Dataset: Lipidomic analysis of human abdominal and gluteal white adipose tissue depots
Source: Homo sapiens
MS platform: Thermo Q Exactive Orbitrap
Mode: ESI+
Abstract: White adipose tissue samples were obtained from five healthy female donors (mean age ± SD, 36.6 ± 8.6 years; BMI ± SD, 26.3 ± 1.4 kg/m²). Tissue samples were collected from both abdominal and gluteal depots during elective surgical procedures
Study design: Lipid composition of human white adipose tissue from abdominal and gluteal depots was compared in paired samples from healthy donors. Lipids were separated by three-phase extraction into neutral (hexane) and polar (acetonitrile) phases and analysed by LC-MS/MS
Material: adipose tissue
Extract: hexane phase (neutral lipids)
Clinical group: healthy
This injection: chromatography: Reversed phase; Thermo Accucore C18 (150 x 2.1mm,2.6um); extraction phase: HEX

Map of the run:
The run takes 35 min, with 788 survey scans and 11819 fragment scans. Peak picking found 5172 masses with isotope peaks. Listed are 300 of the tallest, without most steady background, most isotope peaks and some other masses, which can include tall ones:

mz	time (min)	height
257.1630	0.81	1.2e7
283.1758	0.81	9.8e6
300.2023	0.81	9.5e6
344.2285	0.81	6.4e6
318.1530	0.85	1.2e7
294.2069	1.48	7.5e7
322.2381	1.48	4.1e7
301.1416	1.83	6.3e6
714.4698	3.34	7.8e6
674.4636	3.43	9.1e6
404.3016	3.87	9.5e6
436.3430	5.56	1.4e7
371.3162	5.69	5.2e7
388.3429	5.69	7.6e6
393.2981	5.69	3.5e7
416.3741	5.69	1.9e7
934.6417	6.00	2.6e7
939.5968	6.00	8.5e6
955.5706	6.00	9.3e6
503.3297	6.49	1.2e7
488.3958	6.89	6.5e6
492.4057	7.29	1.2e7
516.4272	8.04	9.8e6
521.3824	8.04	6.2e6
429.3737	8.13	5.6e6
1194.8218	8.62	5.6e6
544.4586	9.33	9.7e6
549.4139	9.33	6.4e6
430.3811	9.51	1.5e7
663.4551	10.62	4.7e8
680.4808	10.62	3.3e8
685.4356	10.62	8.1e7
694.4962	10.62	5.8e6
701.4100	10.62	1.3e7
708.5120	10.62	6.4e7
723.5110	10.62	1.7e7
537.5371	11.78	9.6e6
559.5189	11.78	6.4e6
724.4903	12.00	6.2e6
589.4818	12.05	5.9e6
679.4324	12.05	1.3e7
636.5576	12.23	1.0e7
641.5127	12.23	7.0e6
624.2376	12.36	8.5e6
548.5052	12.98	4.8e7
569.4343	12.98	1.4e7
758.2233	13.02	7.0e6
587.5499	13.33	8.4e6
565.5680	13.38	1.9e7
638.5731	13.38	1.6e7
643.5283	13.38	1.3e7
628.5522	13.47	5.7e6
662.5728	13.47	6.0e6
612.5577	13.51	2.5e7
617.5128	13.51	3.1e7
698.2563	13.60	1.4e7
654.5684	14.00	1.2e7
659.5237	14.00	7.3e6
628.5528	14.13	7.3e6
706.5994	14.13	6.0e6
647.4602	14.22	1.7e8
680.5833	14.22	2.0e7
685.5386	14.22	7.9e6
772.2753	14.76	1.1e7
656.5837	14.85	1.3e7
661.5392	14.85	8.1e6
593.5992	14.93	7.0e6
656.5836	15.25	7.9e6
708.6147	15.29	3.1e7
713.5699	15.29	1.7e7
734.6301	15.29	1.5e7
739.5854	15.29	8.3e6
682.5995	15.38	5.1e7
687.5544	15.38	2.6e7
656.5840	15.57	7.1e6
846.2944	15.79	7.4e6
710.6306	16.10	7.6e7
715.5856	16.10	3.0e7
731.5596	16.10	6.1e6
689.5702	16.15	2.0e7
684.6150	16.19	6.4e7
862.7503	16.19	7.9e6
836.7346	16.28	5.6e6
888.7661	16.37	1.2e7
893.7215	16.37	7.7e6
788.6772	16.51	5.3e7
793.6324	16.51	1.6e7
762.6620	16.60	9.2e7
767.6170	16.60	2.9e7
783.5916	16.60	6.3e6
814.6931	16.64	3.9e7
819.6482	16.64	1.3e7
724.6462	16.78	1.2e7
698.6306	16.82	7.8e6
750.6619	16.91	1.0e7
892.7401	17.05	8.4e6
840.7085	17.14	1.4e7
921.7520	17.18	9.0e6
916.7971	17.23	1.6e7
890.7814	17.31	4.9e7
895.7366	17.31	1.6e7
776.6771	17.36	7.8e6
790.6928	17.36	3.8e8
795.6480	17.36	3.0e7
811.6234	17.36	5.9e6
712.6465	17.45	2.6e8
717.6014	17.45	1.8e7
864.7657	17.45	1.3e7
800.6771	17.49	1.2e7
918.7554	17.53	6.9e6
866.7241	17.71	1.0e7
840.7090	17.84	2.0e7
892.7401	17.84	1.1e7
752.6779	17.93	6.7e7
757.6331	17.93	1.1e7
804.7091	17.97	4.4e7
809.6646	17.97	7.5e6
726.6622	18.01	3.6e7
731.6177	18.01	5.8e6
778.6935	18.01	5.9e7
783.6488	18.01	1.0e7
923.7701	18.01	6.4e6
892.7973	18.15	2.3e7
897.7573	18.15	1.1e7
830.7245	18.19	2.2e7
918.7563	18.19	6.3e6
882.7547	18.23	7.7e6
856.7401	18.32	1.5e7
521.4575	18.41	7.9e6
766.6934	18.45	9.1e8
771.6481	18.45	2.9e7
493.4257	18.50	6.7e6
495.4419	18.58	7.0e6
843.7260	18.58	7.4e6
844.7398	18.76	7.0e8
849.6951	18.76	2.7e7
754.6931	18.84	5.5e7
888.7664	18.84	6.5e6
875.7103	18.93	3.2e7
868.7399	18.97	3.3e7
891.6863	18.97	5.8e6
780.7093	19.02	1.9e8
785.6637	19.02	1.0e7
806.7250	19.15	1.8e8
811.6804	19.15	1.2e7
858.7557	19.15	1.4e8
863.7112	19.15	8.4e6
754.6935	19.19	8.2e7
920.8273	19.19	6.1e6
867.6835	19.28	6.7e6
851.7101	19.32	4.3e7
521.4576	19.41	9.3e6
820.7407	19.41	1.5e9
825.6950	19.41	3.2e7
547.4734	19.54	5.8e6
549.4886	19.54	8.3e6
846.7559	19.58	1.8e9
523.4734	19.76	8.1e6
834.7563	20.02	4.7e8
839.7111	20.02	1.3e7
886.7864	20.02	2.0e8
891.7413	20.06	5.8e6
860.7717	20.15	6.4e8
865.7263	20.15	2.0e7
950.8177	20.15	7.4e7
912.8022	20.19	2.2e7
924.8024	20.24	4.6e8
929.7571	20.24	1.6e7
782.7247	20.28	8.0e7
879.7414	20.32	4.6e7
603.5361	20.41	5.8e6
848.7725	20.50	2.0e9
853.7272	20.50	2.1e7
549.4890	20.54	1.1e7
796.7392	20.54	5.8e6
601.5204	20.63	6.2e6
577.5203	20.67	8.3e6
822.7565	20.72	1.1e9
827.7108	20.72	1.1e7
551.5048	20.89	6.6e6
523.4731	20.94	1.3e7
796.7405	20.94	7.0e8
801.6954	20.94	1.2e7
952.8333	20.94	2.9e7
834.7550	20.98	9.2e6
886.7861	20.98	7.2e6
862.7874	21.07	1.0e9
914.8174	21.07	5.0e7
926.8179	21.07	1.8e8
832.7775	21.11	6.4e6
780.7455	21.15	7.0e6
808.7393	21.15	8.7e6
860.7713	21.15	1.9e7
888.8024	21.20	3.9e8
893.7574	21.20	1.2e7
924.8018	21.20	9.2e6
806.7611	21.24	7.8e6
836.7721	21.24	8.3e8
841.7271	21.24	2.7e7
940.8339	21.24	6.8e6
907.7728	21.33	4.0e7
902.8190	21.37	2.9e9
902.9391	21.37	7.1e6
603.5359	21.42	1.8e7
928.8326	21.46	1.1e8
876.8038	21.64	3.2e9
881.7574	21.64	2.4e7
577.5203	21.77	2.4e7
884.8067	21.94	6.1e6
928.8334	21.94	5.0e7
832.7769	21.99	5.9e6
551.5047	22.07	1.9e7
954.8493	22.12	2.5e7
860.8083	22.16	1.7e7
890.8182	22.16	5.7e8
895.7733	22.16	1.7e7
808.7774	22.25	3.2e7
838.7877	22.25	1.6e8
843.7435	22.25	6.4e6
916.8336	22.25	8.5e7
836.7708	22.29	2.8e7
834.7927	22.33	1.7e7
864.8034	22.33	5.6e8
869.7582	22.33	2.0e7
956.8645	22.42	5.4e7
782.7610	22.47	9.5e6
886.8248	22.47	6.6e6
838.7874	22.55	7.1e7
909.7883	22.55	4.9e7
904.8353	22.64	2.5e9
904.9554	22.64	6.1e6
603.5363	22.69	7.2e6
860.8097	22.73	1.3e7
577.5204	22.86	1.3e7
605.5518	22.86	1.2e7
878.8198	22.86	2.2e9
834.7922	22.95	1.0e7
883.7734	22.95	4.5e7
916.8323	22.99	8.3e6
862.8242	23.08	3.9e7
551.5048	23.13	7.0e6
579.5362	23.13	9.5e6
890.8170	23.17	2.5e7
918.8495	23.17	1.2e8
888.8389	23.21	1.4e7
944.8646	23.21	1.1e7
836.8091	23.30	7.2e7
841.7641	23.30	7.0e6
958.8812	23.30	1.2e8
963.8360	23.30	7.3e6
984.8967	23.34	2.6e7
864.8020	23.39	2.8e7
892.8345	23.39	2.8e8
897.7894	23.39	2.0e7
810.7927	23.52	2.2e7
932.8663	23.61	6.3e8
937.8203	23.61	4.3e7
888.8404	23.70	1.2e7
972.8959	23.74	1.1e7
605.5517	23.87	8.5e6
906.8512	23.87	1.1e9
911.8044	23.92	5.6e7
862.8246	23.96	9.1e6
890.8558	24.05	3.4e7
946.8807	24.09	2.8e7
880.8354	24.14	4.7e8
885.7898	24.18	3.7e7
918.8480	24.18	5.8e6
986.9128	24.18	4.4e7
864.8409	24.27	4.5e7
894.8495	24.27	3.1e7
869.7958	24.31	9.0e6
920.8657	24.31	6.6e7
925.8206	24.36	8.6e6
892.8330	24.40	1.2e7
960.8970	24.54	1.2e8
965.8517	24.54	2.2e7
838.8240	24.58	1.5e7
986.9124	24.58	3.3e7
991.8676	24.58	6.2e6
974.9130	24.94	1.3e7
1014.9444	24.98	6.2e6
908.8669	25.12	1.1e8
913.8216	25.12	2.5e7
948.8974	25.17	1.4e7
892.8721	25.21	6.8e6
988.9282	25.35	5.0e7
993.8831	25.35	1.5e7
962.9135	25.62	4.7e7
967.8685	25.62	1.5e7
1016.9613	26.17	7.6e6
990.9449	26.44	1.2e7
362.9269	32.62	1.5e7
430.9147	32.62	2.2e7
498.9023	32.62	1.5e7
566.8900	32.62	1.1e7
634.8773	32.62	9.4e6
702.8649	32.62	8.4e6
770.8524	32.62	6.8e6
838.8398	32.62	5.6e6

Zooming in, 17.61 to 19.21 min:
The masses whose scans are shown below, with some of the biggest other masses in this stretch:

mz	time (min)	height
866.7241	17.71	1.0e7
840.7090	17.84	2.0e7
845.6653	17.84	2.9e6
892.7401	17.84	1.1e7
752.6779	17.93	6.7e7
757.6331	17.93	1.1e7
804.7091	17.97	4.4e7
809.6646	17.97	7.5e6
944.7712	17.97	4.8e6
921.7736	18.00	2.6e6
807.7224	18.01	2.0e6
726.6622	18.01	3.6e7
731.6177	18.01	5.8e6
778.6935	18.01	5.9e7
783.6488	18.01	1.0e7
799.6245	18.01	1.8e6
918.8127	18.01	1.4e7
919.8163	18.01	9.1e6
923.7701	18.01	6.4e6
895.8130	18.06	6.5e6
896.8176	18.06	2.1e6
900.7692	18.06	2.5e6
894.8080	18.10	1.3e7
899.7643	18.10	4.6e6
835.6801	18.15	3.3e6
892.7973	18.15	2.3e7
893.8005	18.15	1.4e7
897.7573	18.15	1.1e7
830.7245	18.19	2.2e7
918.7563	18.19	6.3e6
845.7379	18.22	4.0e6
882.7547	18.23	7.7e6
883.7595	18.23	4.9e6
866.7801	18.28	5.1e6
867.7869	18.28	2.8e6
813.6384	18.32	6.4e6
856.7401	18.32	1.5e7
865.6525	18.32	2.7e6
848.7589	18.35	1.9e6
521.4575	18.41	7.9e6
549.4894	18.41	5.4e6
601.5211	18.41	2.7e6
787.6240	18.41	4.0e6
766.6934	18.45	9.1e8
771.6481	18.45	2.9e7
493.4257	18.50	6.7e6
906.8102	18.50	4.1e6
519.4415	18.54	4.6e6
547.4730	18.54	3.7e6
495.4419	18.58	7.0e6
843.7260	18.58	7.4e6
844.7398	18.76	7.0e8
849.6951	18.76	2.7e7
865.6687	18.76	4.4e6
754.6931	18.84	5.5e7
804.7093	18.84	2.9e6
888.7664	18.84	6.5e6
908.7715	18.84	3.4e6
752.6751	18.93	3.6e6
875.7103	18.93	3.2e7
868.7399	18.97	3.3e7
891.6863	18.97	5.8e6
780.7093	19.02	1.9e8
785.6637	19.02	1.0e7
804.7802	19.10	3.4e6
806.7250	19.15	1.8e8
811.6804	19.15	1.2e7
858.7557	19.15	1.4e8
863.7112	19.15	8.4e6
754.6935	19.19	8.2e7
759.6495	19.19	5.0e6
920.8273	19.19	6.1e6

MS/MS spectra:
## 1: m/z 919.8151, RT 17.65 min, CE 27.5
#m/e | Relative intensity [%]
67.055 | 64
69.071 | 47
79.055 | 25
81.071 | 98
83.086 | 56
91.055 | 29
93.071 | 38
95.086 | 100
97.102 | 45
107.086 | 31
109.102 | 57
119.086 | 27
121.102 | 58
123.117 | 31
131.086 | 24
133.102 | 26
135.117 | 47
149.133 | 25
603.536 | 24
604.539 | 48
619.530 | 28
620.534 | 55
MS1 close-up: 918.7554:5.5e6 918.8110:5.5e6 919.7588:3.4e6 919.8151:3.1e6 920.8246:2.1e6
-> Best ion formula, uncertain: C57H108NO7+. The spectrum may be mixed.

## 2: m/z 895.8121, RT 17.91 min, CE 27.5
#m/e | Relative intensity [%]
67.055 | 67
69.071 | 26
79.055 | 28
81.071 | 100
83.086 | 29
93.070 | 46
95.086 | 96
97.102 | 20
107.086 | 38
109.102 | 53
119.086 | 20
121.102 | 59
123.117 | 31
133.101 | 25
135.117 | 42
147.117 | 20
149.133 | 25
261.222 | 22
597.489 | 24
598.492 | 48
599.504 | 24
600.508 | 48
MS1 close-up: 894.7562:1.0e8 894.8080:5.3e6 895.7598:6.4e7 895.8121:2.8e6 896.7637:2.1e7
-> By mass alone: 147.117 C11H15+, 133.101 C10H13+, 119.086 C9H11+, 109.102 C8H13+, 107.086 C8H11+, 97.102 C7H13+, 95.086 C7H11+, 93.070 C7H9+, 83.086 C6H11+, 81.071 C6H9+, 79.055 C6H7+, 69.071 C5H9+, 67.055 C5H7+. The spectrum may be mixed.

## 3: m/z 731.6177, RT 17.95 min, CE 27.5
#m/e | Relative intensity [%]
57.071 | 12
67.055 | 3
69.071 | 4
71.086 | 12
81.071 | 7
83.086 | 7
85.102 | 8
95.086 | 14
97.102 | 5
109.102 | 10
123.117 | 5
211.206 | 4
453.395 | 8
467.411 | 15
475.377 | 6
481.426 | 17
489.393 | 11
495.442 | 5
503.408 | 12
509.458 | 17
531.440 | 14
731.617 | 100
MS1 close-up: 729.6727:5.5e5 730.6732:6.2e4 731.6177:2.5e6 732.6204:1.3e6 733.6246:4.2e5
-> Best ion formula, uncertain: C44H84NaO6+.
Peak assignments: 57.071 = C4H9+; 67.055 = C5H7+; 69.071 = C5H9+; 71.086 = C5H11+; 81.071 = C6H9+; 83.086 = C6H11+; 85.102 = C6H13+; 95.086 = C7H11+; 97.102 = C7H13+; 109.102 = C8H13+; 211.206 = C14H27O+; 475.377 = C28H52NaO4+; 489.393 = C29H54NaO4+; 503.408 = C30H56NaO4+; 531.440 = C32H60NaO4+; 731.617 = C44H84NaO6+ (precursor)

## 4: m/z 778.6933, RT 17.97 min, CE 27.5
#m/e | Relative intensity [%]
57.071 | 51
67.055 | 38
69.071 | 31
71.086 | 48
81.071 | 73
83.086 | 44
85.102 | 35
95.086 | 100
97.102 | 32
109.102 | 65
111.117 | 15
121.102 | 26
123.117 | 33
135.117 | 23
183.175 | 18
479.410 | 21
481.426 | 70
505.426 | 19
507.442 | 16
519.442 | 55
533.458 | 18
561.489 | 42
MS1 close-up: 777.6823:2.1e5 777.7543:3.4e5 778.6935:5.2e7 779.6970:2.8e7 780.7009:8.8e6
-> Level 3: TG 45:2 | C48H88O6 | [M+NH4]+.
Peak assignments: 57.071 = C4H9+; 67.055 = C5H7+; 69.071 = C5H9+; 71.086 = C5H11+; 81.071 = C6H9+; 83.086 = C6H11+; 85.102 = C6H13+; 95.086 = C7H11+; 97.102 = C7H13+; 109.102 = C8H13+; 111.117 = C8H15+; 183.175 = C12H23O+; 479.410 = C30H55O4+; 481.426 = C30H57O4+; 505.426 = C32H57O4+; 507.442 = C32H59O4+; 519.442 = C33H59O4+; 533.458 = C34H61O4+; 561.489 = C36H65O4+

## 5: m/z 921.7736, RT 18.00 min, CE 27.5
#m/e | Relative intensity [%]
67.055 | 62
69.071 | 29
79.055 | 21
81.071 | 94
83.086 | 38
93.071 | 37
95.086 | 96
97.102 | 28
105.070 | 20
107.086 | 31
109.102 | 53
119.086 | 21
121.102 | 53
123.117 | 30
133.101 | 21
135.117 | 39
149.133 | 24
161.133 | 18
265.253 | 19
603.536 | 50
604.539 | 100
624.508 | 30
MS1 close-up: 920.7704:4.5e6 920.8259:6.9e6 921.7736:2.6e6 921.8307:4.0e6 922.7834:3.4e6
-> Best ion formula, uncertain: C59H102NO6+. What was isolated is the M+1 isotope of that ion. The spectrum may be mixed.

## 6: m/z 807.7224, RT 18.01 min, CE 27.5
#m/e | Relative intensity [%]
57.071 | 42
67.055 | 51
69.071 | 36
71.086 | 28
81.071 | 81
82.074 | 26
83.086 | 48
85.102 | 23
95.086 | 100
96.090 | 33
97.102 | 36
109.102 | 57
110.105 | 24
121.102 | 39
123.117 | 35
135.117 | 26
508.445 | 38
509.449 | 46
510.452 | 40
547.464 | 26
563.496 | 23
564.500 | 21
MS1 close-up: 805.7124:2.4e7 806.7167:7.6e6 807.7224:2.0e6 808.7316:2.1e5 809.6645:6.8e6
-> Best ion formula, uncertain: C49H95N2O6+. This ion alone may not settle the call.
Peak assignments: 57.071 = C4H9+; 67.055 = C5H7+; 69.071 = C5H9+; 71.086 = C5H11+; 81.071 = C6H9+; 83.086 = C6H11+; 85.102 = C6H13+; 95.086 = C7H11+; 97.102 = C7H13+; 109.102 = C8H13+; 547.464 = C34H61NO4+•; 564.500 = C35H66NO4+

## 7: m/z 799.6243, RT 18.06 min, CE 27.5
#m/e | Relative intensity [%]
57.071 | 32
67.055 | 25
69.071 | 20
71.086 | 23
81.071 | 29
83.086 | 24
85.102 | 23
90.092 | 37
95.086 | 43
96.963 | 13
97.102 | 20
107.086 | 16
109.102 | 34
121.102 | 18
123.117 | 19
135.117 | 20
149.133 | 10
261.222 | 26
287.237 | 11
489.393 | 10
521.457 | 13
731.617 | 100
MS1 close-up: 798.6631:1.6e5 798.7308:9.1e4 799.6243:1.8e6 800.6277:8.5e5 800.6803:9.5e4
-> Comes out with scan 4, and the two masses fit one molecule, C48H88O6, as [M+NH4]+ there and [M+K]+ here. So this ion is probably C48H88KO6+.
Peak assignments: 57.071 = C4H9+; 67.055 = C5H7+; 69.071 = C5H9+; 71.086 = C5H11+; 81.071 = C6H9+; 83.086 = C6H11+; 85.102 = C6H13+; 95.086 = C7H11+; 97.102 = C7H13+; 107.086 = C8H11+; 109.102 = C8H13+; 261.222 = C18H29O+; 287.237 = C20H31O+

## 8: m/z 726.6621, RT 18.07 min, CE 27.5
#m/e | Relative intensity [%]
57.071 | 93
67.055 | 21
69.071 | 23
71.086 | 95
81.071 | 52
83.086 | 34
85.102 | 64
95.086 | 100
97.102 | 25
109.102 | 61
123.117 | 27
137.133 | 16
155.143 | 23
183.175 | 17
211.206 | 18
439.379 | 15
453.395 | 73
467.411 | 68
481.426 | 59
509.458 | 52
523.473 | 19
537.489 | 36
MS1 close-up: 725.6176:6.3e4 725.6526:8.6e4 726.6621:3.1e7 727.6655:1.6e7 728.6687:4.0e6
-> [M+NH4]+ of TG 41:0, C44H84O6 (rule-based lipid annotation).
Peak assignments: 57.071 = C4H9+; 67.055 = C5H7+; 69.071 = C5H9+; 71.086 = C5H11+; 81.071 = C6H9+; 83.086 = C6H11+; 85.102 = C6H13+; 95.086 = C7H11+; 97.102 = C7H13+; 109.102 = C8H13+; 155.143 = C10H19O+; 183.175 = C12H23O+; 211.206 = C14H27O+; 439.379 = C27H51O4+; 453.395 = C28H53O4+; 467.411 = C29H55O4+; 481.426 = C30H57O4+; 509.458 = C32H61O4+; 523.473 = C33H63O4+; 537.489 = C34H65O4+ (loss of C10H23NO2)

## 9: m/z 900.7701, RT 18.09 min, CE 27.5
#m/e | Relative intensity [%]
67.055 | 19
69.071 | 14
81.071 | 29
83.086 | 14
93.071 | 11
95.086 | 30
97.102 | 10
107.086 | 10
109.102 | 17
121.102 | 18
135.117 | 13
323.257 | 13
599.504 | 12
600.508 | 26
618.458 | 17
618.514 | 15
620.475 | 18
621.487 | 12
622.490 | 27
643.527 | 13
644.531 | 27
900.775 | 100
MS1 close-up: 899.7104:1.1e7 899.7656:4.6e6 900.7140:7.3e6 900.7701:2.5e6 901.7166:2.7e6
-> By mass alone: 109.102 C8H13+, 107.086 C8H11+, 97.102 C7H13+, 95.086 C7H11+, 93.071 C7H9+, 83.086 C6H11+, 81.071 C6H9+, 69.071 C5H9+, 67.055 C5H7+. The spectrum may be mixed.

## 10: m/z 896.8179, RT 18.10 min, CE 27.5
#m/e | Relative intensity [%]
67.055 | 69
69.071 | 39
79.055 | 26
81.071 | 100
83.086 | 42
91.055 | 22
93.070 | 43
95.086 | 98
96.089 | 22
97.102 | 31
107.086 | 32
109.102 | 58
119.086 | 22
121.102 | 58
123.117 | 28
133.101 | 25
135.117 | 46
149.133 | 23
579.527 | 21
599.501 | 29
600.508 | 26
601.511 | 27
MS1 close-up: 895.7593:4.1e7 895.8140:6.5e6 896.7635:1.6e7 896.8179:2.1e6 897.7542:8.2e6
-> By mass alone: 133.101 C10H13+, 119.086 C9H11+, 109.102 C8H13+, 107.086 C8H11+, 97.102 C7H13+, 95.086 C7H11+, 93.070 C7H9+, 91.055 C7H7+, 83.086 C6H11+, 81.071 C6H9+, 79.055 C6H7+, 69.071 C5H9+, 67.055 C5H7+. Commonly read as 91.055 (benzyl or tropylium), though other structures fit. The spectrum may be mixed.

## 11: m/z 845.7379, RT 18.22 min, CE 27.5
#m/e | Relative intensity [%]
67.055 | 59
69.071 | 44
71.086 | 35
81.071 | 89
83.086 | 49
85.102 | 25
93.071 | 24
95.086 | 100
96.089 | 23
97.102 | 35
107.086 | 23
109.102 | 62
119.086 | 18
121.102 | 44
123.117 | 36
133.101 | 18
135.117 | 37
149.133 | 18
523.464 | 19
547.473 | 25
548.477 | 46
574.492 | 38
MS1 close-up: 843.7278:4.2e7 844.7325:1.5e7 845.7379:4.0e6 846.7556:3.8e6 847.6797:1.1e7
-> Best ion formula, uncertain: C52H97N2O6+. This ion alone may not settle the call.
Peak assignments: 67.055 = C5H7+; 69.071 = C5H9+; 71.086 = C5H11+; 81.071 = C6H9+; 83.086 = C6H11+; 85.102 = C6H13+; 93.071 = C7H9+; 95.086 = C7H11+; 97.102 = C7H13+; 107.086 = C8H11+; 109.102 = C8H13+; 119.086 = C9H11+; 133.101 = C10H13+; 547.473 = C35H63O4+

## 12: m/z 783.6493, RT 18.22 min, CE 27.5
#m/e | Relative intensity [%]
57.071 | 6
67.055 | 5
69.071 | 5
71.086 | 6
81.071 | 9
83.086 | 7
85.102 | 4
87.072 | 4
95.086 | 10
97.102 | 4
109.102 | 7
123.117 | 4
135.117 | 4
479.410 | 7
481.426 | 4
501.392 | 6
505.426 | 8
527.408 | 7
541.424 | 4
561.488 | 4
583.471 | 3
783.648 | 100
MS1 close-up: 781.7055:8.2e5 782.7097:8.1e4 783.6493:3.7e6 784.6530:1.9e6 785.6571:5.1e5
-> This mass peaks at the same time as that of scan 4, and the two masses fit one molecule, C48H88O6, as [M+NH4]+ there and [M+Na]+ here. That would make the ion C48H88NaO6+.
Peak assignments: 57.071 = C4H9+; 67.055 = C5H7+; 69.071 = C5H9+; 71.086 = C5H11+; 81.071 = C6H9+; 83.086 = C6H11+; 85.102 = C6H13+; 95.086 = C7H11+; 97.102 = C7H13+; 109.102 = C8H13+; 501.392 = C30H54NaO4+; 527.408 = C32H56NaO4+; 541.424 = C33H58NaO4+; 561.488 = C34H66NaO4+; 583.471 = C36H64NaO4+; 783.648 = C48H88NaO6+ (precursor)

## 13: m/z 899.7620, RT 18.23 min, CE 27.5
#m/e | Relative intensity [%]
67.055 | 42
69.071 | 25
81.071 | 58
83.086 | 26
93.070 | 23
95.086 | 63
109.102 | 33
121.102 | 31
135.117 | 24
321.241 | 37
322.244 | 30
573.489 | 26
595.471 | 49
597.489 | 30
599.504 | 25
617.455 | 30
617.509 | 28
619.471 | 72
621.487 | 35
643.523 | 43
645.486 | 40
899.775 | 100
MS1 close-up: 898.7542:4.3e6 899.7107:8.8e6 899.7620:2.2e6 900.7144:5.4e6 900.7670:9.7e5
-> The ion is C55H102NaO7+. Likely class: Glycerolipids. What was isolated is the M+2 isotope of that ion. The spectrum may be mixed.

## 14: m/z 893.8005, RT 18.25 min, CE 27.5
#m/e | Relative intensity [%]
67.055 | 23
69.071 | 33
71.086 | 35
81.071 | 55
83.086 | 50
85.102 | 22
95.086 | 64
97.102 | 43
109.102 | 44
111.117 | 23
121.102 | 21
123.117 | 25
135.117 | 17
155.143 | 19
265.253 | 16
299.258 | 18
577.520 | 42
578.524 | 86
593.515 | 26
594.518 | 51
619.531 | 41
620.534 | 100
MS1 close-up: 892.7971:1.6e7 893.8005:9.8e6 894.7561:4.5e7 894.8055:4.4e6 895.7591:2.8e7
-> The ion is C55H106NO7+. Likely class: Glycerolipids. What was isolated is the M+1 isotope of that ion.

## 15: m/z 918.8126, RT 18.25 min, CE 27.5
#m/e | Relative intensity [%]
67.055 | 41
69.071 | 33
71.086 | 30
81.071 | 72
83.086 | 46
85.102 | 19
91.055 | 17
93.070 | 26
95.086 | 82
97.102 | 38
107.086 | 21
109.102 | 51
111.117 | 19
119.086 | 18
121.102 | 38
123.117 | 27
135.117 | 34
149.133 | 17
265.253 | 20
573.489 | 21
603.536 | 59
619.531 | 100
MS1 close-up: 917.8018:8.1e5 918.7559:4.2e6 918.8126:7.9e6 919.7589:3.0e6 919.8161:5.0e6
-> Best ion formula, uncertain: C57H108NO7+.
Peak assignments: 67.055 = C5H7+; 69.071 = C5H9+; 71.086 = C5H11+; 81.071 = C6H9+; 83.086 = C6H11+; 85.102 = C6H13+; 91.055 = C7H7+; 93.070 = C7H9+; 95.086 = C7H11+; 97.102 = C7H13+; 107.086 = C8H11+; 109.102 = C8H13+; 111.117 = C8H15+; 119.086 = C9H11+; 265.253 = C18H33O+; 573.489 = C37H65O4+; 603.536 = C39H71O4+; 619.531 = C39H71O5+

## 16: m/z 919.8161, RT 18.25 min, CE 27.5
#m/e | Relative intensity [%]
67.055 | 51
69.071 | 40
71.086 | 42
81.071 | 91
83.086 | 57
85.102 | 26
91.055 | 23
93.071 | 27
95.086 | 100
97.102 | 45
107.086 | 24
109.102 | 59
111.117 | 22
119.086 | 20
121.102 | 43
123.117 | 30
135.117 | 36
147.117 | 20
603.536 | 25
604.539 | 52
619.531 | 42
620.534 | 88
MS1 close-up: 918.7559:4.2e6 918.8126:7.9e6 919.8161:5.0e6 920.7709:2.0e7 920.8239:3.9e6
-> Best ion formula, uncertain: C57H108NO7+.

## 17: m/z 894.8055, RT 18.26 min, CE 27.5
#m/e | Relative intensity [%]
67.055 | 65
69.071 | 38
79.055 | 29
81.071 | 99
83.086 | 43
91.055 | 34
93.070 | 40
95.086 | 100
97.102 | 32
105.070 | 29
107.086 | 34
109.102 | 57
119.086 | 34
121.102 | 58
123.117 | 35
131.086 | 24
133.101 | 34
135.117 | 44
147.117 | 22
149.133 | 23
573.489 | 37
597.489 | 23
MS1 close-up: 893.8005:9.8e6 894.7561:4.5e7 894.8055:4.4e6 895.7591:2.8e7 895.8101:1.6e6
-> [M+NH4]+ of C55H102O7; a weak lead is CCCCCC=CCC=CCCCCCCCC(=O)OC(CO)COC(=O)CCCC(CCCCCCCCCCCCC)OC(=O)CCCCCCCCCCCCCCC or something close to it. What was isolated is the M+2 isotope of that ion. The spectrum may be mixed.

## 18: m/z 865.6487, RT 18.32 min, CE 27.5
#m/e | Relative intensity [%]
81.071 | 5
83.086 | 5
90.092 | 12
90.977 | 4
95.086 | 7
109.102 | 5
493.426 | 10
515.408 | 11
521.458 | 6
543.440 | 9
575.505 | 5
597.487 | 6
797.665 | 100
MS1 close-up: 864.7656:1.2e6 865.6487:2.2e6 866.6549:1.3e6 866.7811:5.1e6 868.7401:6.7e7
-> By mass alone: 109.102 C8H13+, 95.086 C7H11+, 90.092 C4H12NO+, 81.071 C6H9+.

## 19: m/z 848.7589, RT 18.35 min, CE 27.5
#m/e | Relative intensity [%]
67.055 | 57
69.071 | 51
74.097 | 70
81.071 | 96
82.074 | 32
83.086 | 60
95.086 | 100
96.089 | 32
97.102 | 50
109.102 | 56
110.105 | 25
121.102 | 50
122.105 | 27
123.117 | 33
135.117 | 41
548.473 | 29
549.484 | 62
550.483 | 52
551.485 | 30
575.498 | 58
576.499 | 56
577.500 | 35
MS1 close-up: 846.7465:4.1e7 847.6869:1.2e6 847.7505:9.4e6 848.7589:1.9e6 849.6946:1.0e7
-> Best ion formula, uncertain: C53H100NO6+. What was isolated is the M+2 isotope of that ion.

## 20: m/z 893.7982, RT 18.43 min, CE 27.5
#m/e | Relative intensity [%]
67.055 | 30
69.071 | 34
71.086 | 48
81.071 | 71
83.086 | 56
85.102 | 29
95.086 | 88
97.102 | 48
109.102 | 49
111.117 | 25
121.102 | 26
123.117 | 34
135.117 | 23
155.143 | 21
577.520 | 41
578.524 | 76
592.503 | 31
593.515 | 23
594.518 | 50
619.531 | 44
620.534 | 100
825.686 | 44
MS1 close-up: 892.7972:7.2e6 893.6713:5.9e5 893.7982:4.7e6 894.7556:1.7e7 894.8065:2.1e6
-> The ion is C55H106NO7+. Likely class: Glycerolipids. What was isolated is the M+1 isotope of that ion.

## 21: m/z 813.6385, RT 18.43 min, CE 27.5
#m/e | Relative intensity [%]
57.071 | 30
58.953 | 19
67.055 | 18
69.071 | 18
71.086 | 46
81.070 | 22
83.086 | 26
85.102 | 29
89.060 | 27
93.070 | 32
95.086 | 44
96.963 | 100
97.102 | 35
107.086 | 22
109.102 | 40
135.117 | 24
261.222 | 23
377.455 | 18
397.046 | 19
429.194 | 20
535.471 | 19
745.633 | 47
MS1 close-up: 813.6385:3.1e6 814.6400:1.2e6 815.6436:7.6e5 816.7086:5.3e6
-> Best ion formula, uncertain: C47H90O8P+. This scan alone may not settle the call.
Peak assignments: 57.071 = C4H9+; 67.055 = C5H7+; 69.071 = C5H9+; 71.086 = C5H11+; 81.070 = C6H9+; 83.086 = C6H11+; 85.102 = C6H13+; 93.070 = C7H9+; 95.086 = C7H11+; 97.102 = C7H13+; 107.086 = C8H11+; 109.102 = C8H13+; 261.222 = C18H29O+

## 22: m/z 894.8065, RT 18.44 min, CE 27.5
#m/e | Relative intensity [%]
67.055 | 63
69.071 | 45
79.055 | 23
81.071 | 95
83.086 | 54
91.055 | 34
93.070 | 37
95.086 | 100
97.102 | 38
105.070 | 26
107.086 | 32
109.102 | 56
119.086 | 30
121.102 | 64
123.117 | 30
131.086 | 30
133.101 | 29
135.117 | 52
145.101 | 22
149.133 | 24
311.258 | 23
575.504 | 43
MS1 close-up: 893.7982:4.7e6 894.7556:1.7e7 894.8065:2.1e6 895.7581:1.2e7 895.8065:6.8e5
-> Ion C55H106NO7+, likely [M+NH4]+ of C55H102O7; structure open. What was isolated is the M+2 isotope of that ion. The spectrum may be mixed.

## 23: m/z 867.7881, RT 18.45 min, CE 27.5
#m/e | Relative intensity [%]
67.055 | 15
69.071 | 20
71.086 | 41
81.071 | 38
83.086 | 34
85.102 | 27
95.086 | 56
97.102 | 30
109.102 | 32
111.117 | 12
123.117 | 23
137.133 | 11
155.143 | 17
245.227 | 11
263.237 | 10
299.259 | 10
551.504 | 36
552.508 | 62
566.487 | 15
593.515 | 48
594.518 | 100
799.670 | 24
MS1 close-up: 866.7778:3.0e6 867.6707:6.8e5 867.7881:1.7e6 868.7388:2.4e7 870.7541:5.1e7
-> Best ion formula, uncertain: C53H104NO7+. Likely class: Glycerolipids. What was isolated is the M+1 isotope of that ion.

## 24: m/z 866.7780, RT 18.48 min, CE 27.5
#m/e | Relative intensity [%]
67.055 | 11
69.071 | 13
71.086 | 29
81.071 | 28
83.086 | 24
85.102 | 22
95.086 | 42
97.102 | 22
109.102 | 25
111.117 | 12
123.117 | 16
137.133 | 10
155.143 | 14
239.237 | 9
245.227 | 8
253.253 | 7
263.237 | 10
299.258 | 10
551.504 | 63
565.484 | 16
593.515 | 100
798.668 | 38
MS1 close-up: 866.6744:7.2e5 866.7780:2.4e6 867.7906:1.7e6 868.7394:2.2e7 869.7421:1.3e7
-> Best ion formula, uncertain: C53H104NO7+.
Peak assignments: 67.055 = C5H7+; 69.071 = C5H9+; 71.086 = C5H11+; 81.071 = C6H9+; 83.086 = C6H11+; 85.102 = C6H13+; 95.086 = C7H11+; 97.102 = C7H13+; 109.102 = C8H13+; 111.117 = C8H15+; 155.143 = C10H19O+; 239.237 = C16H31O+; 245.227 = C18H29+; 253.253 = C17H33O+; 299.258 = C18H35O3+; 551.504 = C35H67O4+; 565.484 = C35H65O5+; 593.515 = C37H69O5+

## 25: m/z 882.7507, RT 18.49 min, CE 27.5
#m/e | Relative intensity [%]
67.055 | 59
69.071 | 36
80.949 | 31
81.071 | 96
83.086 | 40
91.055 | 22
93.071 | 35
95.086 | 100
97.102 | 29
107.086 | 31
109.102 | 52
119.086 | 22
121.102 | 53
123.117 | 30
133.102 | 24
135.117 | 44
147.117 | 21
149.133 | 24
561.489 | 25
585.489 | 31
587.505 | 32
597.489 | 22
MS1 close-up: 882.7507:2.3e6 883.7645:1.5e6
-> By mass alone: 147.117 C11H15+, 133.102 C10H13+, 119.086 C9H11+, 109.102 C8H13+, 107.086 C8H11+, 97.102 C7H13+, 95.086 C7H11+, 93.071 C7H9+, 91.055 C7H7+, 83.086 C6H11+, 81.071 C6H9+, 69.071 C5H9+, 67.055 C5H7+. Commonly read as 91.055 (benzyl or tropylium), though other structures fit.

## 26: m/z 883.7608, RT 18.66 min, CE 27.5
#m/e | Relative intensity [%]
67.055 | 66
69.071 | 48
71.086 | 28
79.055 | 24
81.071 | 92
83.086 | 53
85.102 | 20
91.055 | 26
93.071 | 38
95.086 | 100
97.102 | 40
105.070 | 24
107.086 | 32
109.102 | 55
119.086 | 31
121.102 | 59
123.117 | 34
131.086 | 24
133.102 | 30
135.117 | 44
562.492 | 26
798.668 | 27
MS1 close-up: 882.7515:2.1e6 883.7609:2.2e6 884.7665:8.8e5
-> Best ion formula, uncertain: C56H100NO6+.

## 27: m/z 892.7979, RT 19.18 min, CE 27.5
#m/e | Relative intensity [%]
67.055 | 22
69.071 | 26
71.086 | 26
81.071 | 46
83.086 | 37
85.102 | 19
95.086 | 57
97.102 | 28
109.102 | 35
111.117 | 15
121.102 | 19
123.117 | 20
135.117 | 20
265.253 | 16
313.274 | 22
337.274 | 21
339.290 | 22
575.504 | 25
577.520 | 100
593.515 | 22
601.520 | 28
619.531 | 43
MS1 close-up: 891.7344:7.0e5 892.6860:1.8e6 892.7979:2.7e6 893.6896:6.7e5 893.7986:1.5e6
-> Best ion formula, uncertain: C55H106NO7+.
Peak assignments: 67.055 = C5H7+; 69.071 = C5H9+; 71.086 = C5H11+; 81.071 = C6H9+; 83.086 = C6H11+; 85.102 = C6H13+; 95.086 = C7H11+; 97.102 = C7H13+; 109.102 = C8H13+; 111.117 = C8H15+; 265.253 = C18H33O+; 337.274 = C21H37O3+; 575.504 = C37H67O4+; 577.520 = C37H69O4+; 619.531 = C39H71O5+

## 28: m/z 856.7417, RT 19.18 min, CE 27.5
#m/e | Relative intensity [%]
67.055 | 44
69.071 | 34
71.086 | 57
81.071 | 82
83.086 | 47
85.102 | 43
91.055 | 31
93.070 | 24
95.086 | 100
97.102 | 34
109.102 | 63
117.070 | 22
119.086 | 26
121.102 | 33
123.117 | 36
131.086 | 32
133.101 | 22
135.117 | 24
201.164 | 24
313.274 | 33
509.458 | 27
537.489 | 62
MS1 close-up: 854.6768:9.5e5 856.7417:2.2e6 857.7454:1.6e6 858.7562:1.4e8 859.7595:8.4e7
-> Lipid: TG 51:5 (C54H94O6, [M+NH4]+).
Peak assignments: 67.055 = C5H7+; 69.071 = C5H9+; 71.086 = C5H11+; 81.071 = C6H9+; 83.086 = C6H11+; 85.102 = C6H13+; 91.055 = C7H7+; 93.070 = C7H9+; 95.086 = C7H11+; 97.102 = C7H13+; 109.102 = C8H13+; 117.070 = C9H9+; 119.086 = C9H11+; 131.086 = C10H11+; 133.101 = C10H13+; 201.164 = C15H21+; 509.458 = C32H61O4+; 537.489 = C34H65O4+

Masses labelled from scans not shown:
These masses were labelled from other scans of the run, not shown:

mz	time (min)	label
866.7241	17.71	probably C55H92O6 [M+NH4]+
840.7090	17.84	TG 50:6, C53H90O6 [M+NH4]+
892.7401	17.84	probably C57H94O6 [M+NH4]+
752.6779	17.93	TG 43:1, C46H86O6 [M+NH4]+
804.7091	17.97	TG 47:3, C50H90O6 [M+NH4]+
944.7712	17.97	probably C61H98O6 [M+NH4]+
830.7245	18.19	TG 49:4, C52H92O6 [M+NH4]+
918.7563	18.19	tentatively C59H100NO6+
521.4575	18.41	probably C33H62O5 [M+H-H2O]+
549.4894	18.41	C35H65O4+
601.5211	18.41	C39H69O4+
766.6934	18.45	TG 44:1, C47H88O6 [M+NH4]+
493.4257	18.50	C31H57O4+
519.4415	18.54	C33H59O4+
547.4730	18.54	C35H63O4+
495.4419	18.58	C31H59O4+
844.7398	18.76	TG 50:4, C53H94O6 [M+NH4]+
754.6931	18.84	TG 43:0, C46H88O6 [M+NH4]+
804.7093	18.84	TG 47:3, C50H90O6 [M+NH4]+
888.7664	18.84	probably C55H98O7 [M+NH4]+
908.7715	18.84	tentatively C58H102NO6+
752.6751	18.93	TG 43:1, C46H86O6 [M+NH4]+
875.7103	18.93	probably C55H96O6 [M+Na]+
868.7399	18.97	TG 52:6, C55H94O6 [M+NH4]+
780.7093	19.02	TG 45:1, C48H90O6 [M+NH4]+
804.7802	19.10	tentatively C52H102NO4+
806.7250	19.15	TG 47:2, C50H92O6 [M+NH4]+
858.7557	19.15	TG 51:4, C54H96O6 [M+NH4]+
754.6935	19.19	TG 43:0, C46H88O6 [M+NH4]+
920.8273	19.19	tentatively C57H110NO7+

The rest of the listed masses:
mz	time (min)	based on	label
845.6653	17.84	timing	probably [M+Na]+ of the molecule that gives 840.7090 (TG 50:6)
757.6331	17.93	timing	probably [M+Na]+ of the molecule that gives 752.6779 (TG 43:1)
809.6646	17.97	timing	probably [M+Na]+ of the molecule that gives 804.7091 (TG 47:3)
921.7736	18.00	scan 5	perhaps an isotope peak of C59H102NO6+
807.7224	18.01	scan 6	tentatively C49H95N2O6+
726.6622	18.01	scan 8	TG 41:0, C44H84O6 [M+NH4]+
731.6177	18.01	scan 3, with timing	probably [M+Na]+ of the molecule that gives 726.6622 (TG 41:0)
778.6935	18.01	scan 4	TG 45:2, C48H88O6 [M+NH4]+
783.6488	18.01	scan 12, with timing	probably [M+Na]+ of the molecule that gives 778.6935 (TG 45:2)
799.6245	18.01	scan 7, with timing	probably [M+K]+ of the molecule that gives 778.6935 (TG 45:2)
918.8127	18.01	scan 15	tentatively C57H108NO7+
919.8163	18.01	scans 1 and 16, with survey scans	probably an isotope peak of 918.8127
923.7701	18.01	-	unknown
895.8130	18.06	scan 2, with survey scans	probably an isotope peak of 894.8080
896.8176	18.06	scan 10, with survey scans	probably an isotope peak of 894.8080
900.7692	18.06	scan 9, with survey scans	probably an isotope peak of 899.7643
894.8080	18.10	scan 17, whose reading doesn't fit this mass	unknown
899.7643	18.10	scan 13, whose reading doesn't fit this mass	unknown
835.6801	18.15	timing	probably [M+Na]+ of the molecule that gives 830.7245 (TG 49:4)
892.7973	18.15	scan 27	tentatively C55H106NO7+
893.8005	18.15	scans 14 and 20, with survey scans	probably an isotope peak of 892.7973
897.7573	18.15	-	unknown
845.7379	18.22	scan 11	tentatively C52H97N2O6+
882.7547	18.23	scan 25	unknown
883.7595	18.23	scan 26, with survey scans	probably an isotope peak of 882.7547
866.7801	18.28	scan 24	tentatively C53H104NO7+
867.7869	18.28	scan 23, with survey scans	probably an isotope peak of 866.7801
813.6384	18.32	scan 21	tentatively C47H90O8P+
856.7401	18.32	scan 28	TG 51:5, C54H94O6 [M+NH4]+
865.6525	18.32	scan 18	unknown
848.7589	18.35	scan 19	perhaps an isotope peak of C53H100NO6+
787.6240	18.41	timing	probably [M+K]+ of the molecule that gives 766.6934 (TG 44:1)
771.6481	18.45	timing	probably [M+Na]+ of the molecule that gives 766.6934 (TG 44:1)
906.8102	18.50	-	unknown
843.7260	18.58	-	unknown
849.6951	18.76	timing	probably [M+Na]+ of the molecule that gives 844.7398 (TG 50:4)
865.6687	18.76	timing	probably [M+K]+ of the molecule that gives 844.7398 (TG 50:4)
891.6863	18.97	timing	probably [M+K]+ of the molecule that gives 875.7103 (C55H96O6)
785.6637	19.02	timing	probably [M+Na]+ of the molecule that gives 780.7093 (TG 45:1)
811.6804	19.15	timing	probably [M+Na]+ of the molecule that gives 806.7250 (TG 47:2)
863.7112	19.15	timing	probably [M+Na]+ of the molecule that gives 858.7557 (TG 51:4)
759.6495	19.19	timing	probably [M+Na]+ of the molecule that gives 754.6935 (TG 43:0)

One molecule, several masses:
- At 17.84 min, 2 masses probably come from one molecule, TG 50:6 (C53H90O6): 840.7090 [M+NH4]+ and 845.6653 [M+Na]+.
- At 17.93 min, 2 masses probably come from one molecule, TG 43:1 (C46H86O6): 752.6779 [M+NH4]+ and 757.6331 [M+Na]+.
- At 17.97 min, 2 masses probably come from one molecule, TG 47:3 (C50H90O6): 804.7091 [M+NH4]+ and 809.6646 [M+Na]+.
- At 18.01 min, 3 masses probably come from one molecule, TG 45:2 (C48H88O6): 778.6935 [M+NH4]+, 783.6488 [M+Na]+ and 799.6245 [M+K]+.
- At 18.01 min, 2 masses probably come from one molecule, TG 41:0 (C44H84O6): 726.6622 [M+NH4]+ and 731.6177 [M+Na]+.
- At 18.19 min, 2 masses probably come from one molecule, TG 49:4 (C52H92O6): 830.7245 [M+NH4]+ and 835.6801 [M+Na]+.
- At 18.45 min, 3 masses probably come from one molecule, TG 44:1 (C47H88O6): 766.6934 [M+NH4]+, 771.6481 [M+Na]+ and 787.6240 [M+K]+.
- At 18.76 min, 3 masses probably come from one molecule, TG 50:4 (C53H94O6): 844.7398 [M+NH4]+, 849.6951 [M+Na]+ and 865.6687 [M+K]+.
- At 18.93 min, 2 masses probably come from one molecule, C55H96O6: 875.7103 [M+Na]+ and 891.6863 [M+K]+.
- At 19.02 min, 2 masses probably come from one molecule, TG 45:1 (C48H90O6): 780.7093 [M+NH4]+ and 785.6637 [M+Na]+.
- At 19.15 min, 2 masses probably come from one molecule, TG 47:2 (C50H92O6): 806.7250 [M+NH4]+ and 811.6804 [M+Na]+.
- At 19.15 min, 2 masses probably come from one molecule, TG 51:4 (C54H96O6): 858.7557 [M+NH4]+ and 863.7112 [M+Na]+.
- At 19.19 min, 2 masses probably come from one molecule, TG 43:0 (C46H88O6): 754.6935 [M+NH4]+ and 759.6495 [M+Na]+.